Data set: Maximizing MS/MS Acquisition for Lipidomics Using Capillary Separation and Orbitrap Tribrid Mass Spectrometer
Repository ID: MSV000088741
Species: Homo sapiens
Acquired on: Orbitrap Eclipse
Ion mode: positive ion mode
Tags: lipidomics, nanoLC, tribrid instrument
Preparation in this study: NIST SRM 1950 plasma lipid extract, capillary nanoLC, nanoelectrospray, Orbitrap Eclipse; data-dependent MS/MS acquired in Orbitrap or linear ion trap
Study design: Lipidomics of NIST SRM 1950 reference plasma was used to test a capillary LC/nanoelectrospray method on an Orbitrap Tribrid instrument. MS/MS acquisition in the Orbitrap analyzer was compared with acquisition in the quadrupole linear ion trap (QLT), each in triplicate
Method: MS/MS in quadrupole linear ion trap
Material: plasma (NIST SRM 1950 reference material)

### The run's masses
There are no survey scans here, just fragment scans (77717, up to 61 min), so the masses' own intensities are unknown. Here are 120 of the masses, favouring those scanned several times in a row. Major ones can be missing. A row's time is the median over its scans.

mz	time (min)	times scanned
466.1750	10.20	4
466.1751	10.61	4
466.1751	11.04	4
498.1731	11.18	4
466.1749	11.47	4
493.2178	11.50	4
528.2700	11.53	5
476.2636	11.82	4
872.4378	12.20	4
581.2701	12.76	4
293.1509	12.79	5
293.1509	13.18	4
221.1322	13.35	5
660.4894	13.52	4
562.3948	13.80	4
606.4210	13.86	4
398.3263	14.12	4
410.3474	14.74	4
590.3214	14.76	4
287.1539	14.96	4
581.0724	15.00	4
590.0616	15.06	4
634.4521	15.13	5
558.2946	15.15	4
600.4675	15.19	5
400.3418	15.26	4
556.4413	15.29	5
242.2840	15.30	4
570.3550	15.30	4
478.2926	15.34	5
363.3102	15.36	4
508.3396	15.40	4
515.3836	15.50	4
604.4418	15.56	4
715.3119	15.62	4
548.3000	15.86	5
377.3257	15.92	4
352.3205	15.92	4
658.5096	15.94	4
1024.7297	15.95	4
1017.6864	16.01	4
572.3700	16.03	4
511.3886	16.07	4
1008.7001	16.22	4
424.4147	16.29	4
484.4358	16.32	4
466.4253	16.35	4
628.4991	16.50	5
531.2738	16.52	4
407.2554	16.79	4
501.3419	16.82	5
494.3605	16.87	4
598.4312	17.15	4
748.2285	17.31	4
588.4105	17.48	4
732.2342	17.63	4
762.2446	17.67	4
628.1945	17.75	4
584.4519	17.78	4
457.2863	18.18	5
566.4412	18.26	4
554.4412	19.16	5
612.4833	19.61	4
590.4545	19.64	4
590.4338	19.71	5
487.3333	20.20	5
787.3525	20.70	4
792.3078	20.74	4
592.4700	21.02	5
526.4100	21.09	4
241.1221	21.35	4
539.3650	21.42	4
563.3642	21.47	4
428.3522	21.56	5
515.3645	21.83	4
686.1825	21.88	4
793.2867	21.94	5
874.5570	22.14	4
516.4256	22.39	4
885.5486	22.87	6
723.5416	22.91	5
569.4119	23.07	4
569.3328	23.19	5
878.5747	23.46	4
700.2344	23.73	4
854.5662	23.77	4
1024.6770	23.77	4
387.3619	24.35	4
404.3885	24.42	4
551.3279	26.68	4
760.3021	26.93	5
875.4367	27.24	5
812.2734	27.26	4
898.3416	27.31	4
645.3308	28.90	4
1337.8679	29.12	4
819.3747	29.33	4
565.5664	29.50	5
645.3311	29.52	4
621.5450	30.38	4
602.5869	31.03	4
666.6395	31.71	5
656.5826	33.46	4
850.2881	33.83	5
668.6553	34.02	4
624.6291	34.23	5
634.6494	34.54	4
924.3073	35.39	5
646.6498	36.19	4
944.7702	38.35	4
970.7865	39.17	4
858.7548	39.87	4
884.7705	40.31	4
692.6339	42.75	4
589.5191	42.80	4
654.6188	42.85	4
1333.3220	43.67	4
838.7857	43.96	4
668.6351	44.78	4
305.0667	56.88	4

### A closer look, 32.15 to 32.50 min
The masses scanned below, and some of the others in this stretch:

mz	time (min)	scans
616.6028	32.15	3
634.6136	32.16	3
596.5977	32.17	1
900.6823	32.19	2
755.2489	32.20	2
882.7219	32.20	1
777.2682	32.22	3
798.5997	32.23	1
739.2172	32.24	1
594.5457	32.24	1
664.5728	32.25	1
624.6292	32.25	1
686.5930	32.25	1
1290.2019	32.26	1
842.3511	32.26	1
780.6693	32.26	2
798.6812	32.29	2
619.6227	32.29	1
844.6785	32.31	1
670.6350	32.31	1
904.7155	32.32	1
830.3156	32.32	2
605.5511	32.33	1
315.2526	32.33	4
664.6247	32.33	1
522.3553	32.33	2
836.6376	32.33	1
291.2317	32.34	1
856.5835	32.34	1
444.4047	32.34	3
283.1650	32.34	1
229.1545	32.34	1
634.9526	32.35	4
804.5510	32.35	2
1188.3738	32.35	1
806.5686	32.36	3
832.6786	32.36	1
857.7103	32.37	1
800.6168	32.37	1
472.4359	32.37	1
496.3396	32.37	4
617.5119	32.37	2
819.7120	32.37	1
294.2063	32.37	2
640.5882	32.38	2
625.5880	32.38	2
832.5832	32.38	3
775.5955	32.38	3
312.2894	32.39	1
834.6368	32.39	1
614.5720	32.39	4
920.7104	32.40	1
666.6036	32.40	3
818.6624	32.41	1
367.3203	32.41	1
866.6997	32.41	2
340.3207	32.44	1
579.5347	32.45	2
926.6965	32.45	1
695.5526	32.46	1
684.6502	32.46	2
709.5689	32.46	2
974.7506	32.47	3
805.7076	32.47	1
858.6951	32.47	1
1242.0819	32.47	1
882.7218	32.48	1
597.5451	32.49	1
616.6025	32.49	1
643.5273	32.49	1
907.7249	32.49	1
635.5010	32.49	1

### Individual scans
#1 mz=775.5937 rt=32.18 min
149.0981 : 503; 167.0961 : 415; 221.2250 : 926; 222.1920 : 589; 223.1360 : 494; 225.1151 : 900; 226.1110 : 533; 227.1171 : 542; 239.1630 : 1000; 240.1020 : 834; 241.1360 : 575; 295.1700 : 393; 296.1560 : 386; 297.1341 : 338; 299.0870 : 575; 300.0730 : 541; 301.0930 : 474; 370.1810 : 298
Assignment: Tentative composition C42H84N2O8P+. This scan alone may not settle the call.

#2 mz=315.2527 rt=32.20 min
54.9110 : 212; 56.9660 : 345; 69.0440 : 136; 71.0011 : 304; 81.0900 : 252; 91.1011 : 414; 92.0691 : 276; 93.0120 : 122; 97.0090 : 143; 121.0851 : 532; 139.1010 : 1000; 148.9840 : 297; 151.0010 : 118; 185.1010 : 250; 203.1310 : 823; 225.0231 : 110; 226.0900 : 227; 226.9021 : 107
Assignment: Tentative composition C18H35O4+. Much of the strong signal is not assigned to this ion.

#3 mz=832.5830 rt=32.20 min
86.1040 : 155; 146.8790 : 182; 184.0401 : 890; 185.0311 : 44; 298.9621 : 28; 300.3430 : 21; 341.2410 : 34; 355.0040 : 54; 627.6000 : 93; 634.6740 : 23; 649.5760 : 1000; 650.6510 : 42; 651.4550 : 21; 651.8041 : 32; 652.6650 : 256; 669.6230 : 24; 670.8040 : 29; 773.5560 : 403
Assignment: Tentative composition C48H83NO8P+. This scan alone may not settle the call.

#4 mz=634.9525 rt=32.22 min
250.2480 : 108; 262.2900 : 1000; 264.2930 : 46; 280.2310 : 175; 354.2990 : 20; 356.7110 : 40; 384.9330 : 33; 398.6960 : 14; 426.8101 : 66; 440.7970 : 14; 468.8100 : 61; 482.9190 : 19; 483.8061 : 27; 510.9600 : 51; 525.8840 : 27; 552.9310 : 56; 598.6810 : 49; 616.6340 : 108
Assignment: Reads as inorganic or metal-containing ion. This scan alone may not settle the call.

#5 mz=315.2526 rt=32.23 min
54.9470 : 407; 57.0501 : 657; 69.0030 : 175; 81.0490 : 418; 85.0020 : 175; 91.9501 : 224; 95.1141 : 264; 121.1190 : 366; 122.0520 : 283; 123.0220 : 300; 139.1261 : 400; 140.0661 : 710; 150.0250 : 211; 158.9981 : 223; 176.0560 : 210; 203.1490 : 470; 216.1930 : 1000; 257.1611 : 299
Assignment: Ion formula C18H35O4+; adduct and structure open. This scan alone may not settle the call. Much of the strong signal is not assigned to this ion.

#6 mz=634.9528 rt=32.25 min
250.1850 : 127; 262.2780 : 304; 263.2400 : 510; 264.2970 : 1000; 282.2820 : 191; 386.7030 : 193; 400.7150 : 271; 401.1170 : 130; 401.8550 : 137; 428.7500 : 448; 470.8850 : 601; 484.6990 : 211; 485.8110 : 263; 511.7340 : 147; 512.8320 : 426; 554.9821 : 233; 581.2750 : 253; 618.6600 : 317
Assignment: Reads as inorganic or metal-containing ion. This scan alone may not settle the call.

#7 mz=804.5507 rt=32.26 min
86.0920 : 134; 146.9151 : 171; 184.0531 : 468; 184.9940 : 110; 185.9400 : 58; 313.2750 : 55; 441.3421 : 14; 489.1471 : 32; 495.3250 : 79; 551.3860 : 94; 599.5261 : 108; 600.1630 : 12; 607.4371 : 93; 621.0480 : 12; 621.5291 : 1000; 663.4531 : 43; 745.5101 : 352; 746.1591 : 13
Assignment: Tentative composition C44H80NNaO8P+.

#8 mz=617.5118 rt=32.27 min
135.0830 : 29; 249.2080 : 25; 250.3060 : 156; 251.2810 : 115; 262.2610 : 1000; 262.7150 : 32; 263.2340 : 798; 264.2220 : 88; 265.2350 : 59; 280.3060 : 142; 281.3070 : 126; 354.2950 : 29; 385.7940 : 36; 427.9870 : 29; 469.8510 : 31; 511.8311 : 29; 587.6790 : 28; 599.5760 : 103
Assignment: Tentative composition C37H70NaO5+. Another ion of the same compound would help confirm this.

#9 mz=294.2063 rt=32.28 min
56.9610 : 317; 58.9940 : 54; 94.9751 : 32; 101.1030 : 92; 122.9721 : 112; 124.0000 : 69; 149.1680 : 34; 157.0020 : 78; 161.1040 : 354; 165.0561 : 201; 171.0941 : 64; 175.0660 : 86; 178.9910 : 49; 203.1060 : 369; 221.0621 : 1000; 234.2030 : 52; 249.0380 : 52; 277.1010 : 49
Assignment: Tentative composition C17H28NO3+. Much of the strong signal is not assigned to this ion.

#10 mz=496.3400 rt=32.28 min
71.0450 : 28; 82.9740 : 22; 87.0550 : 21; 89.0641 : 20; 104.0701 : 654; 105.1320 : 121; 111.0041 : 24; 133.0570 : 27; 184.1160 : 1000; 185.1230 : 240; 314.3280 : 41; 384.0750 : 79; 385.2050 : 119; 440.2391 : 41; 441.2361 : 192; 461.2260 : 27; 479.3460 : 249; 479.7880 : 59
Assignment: Ion formula C24H51NO7P+; adduct and structure open. This scan alone may not settle the call. Much of the strong signal is not assigned to this ion.

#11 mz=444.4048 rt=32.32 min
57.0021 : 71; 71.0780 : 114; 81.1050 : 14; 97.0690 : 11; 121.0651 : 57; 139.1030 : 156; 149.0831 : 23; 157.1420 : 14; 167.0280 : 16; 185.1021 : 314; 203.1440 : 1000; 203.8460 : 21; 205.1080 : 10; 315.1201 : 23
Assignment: Tentative composition C26H54NO4+. Another ion of the same compound would help confirm this.

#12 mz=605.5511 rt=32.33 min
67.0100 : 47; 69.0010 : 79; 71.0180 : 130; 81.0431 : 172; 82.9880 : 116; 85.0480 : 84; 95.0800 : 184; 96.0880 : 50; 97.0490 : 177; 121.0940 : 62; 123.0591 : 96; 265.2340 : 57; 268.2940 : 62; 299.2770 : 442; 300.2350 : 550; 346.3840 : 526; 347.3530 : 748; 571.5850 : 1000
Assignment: Tentative composition C39H73O4+. This scan alone may not settle the call. Much of the strong signal is not assigned to this ion.

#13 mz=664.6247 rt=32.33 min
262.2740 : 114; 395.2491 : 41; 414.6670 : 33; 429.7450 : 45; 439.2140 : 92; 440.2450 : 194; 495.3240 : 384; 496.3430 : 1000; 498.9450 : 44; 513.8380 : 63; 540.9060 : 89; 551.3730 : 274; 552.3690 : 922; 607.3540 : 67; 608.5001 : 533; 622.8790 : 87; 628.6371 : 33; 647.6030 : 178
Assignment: Tentative composition C42H82NO4+. Another ion of the same compound would help confirm this. Much of the strong signal is not assigned to this ion.

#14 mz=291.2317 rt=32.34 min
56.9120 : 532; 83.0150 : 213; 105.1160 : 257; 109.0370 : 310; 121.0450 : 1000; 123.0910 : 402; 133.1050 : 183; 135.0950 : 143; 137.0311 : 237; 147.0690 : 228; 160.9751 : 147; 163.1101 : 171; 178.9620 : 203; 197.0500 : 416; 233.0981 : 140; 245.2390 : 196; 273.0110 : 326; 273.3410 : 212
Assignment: Tentative composition C19H31O2+. This scan alone may not settle the call. Much of the strong signal is not assigned to this ion.

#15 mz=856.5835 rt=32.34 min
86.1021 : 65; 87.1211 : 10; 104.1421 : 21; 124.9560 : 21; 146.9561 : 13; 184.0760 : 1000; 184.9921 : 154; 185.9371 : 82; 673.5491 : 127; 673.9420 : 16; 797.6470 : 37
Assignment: Ion C50H83NO8P+, likely [M+H]+ of C50H82NO8P; structure open.

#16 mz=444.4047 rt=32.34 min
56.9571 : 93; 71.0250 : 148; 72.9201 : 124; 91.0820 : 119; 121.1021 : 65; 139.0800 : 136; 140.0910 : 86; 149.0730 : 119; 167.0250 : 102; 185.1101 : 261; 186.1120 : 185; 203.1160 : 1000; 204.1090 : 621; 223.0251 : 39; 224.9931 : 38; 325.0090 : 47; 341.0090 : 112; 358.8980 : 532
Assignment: Tentative composition C26H54NO4+. Much of the strong signal is not assigned to this ion.

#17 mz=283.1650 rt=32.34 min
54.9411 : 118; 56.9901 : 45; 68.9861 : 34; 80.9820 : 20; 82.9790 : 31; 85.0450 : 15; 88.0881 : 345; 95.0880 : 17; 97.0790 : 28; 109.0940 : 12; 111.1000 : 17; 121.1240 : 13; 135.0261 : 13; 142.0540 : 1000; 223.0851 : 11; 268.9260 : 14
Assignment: Tentative composition C14H23N2O4+. This scan alone may not settle the call. Much of the strong signal is not assigned to this ion.

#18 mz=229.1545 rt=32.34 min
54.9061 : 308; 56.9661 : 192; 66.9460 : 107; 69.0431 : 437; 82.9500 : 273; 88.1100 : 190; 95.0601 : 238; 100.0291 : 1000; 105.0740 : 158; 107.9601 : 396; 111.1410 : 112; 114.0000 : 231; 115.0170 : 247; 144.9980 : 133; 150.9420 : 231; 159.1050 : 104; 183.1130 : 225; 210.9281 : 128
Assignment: Precursor loses C2H6O to 183.1130. Tentative composition C11H21N2O3+. This scan alone may not settle the call. Much of the strong signal is not assigned to this ion.

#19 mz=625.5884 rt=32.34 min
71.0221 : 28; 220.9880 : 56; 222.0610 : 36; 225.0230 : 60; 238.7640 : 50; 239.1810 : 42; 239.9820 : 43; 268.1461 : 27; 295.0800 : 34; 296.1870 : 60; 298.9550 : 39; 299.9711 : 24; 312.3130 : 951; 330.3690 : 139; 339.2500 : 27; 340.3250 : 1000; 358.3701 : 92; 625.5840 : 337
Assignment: Tentative composition C38H77N2O4+. This scan alone may not settle the call.

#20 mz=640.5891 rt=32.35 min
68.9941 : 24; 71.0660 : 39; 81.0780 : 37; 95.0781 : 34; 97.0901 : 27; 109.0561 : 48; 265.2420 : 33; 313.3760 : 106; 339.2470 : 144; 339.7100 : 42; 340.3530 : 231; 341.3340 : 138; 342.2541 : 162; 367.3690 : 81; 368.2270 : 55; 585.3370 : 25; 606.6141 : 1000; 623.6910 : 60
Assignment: Tentative composition C39H78NO5+. This scan alone may not settle the call. Much of the strong signal is not assigned to this ion.

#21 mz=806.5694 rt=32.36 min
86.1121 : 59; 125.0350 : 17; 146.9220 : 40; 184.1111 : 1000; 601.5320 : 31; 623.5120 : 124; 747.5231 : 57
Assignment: Tentative composition C46H81NO8P+. This scan alone may not settle the call.

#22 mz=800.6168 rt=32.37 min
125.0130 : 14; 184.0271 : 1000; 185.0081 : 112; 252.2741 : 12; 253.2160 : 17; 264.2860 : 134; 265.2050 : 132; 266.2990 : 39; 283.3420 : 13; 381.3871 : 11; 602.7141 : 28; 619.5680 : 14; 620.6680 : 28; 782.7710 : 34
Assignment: Tentative composition C45H87NO8P+.

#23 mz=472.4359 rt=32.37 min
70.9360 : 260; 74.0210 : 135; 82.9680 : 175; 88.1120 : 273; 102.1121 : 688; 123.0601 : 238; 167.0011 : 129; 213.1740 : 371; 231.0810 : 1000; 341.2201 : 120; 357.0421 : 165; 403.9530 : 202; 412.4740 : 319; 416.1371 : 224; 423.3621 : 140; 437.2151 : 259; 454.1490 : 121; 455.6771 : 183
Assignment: Tentative composition C28H58NO4+.

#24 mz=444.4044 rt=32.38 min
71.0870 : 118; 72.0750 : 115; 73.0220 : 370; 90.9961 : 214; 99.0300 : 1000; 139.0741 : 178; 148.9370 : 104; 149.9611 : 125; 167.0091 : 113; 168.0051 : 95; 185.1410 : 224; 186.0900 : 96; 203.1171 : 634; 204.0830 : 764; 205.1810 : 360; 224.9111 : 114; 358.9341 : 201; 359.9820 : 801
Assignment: Tentative composition C26H54NO4+. Much of the strong signal is not assigned to this ion.

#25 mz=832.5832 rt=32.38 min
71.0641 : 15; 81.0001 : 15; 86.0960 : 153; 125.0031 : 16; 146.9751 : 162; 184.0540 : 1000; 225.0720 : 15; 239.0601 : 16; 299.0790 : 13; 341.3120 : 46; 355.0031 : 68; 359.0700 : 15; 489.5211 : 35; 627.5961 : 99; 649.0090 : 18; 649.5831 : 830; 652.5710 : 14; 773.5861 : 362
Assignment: Tentative composition C48H83NO8P+. This scan alone may not settle the call.

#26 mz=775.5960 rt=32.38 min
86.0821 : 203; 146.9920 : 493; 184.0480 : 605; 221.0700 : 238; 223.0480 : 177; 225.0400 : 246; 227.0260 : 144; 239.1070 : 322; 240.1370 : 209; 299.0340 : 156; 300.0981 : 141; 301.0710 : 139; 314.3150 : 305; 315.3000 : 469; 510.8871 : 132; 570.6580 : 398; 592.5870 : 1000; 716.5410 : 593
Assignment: Fragments: 315.3000 C18H39N2O2+, 221.0700 C14H9N2O+. Likely the lipid PC 34:2 (C42H80NO8P, [M+NH4]+).

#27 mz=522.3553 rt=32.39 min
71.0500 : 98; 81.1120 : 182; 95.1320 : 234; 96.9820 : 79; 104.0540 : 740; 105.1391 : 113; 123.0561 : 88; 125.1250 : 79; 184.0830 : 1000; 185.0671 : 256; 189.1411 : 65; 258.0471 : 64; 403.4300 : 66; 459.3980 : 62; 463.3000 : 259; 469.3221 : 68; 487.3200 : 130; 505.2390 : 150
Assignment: Tentative composition C26H53NO7P+. This scan alone may not settle the call. Much of the strong signal is not assigned to this ion.

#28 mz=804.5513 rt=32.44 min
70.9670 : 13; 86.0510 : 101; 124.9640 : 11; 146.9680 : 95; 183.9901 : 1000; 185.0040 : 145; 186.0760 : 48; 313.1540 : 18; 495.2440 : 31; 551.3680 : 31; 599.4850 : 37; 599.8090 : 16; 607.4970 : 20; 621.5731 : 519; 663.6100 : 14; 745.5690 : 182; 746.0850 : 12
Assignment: Tentative composition C46H79NO8P+. This scan alone may not settle the call. Much of the strong signal is not assigned to this ion.

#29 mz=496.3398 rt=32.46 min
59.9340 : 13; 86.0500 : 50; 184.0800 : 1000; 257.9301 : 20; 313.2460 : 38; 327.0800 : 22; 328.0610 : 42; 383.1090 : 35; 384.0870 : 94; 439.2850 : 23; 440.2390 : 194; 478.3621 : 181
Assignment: Ion formula C24H51NO7P+; adduct and structure open. This scan alone may not settle the call.

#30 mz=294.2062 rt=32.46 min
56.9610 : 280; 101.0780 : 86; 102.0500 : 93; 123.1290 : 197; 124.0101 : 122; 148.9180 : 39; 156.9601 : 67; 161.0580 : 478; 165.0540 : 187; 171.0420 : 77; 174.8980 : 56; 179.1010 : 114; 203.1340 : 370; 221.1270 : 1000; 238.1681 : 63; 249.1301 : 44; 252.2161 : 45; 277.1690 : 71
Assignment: Tentative composition C17H28NO3+. Much of the strong signal is not assigned to this ion.

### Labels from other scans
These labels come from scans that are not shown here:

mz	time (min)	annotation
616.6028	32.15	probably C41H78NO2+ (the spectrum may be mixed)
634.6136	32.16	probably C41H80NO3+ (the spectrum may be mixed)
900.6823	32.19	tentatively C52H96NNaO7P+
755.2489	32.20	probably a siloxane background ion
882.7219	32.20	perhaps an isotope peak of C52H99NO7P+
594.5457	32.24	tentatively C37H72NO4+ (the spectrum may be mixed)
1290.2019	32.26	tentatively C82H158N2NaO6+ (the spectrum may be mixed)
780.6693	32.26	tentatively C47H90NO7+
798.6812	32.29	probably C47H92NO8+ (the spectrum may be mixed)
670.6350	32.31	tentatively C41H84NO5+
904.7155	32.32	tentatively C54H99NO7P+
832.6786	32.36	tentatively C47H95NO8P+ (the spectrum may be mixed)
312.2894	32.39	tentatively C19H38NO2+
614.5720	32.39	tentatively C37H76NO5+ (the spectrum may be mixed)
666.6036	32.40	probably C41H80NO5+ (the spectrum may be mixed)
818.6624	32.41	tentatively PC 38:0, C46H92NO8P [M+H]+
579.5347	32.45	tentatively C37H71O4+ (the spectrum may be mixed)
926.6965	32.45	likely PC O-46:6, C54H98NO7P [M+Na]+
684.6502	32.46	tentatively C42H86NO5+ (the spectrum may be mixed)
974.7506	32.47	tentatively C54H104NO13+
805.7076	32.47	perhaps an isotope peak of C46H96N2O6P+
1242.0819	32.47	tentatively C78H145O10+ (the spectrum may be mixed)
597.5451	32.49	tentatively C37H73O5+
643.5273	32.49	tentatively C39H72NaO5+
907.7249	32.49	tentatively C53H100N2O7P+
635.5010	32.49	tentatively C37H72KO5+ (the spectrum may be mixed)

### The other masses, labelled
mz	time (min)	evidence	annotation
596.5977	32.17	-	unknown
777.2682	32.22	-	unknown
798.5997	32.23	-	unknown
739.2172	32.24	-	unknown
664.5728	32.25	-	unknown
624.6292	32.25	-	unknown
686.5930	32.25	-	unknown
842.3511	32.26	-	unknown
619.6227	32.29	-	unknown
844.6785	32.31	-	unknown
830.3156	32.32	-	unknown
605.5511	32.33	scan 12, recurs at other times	tentatively C39H73O4+ (the spectrum may be mixed) (perhaps background, or a peak's tail)
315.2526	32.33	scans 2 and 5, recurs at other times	tentatively C18H35O4+ (the spectrum may be mixed) (perhaps background, or a peak's tail)
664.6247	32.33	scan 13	tentatively C42H82NO4+ (the spectrum may be mixed)
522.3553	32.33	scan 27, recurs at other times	tentatively C26H53NO7P+ (the spectrum may be mixed) (perhaps background, or a peak's tail)
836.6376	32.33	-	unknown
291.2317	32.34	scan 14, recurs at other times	tentatively C19H31O2+ (the spectrum may be mixed) (perhaps background, or a peak's tail)
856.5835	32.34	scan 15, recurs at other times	probably C50H82NO8P [M+H]+ (perhaps background, or a peak's tail)
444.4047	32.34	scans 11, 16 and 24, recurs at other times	tentatively C26H54NO4+ (perhaps background, or a peak's tail)
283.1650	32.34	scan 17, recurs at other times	tentatively C14H23N2O4+ (the spectrum may be mixed) (perhaps background, or a peak's tail)
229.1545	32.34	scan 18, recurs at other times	tentatively C11H21N2O3+ (the spectrum may be mixed) (perhaps background, or a peak's tail)
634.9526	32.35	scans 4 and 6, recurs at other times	probably an inorganic or metal-containing ion (perhaps background, or a peak's tail)
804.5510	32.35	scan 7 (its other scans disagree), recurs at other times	tentatively C44H80NNaO8P+ (perhaps background, or a peak's tail)
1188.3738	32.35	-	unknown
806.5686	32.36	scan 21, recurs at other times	tentatively C46H81NO8P+ (perhaps background, or a peak's tail)
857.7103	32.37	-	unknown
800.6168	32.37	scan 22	tentatively C45H87NO8P+
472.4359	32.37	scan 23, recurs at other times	tentatively C28H58NO4+ (perhaps background, or a peak's tail)
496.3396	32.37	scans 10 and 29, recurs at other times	probably C24H51NO7P+ (the spectrum may be mixed) (perhaps background, or a peak's tail)
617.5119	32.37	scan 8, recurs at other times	tentatively C37H70NaO5+ (perhaps background, or a peak's tail)
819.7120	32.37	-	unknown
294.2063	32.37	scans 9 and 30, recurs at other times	tentatively C17H28NO3+ (the spectrum may be mixed) (perhaps background, or a peak's tail)
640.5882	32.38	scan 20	tentatively C39H78NO5+ (the spectrum may be mixed)
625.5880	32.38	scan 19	tentatively C38H77N2O4+
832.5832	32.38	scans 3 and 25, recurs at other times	tentatively C48H83NO8P+ (perhaps background, or a peak's tail)
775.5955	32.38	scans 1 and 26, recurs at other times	likely PC 34:2, C42H80NO8P [M+NH4]+ (perhaps background, or a peak's tail)
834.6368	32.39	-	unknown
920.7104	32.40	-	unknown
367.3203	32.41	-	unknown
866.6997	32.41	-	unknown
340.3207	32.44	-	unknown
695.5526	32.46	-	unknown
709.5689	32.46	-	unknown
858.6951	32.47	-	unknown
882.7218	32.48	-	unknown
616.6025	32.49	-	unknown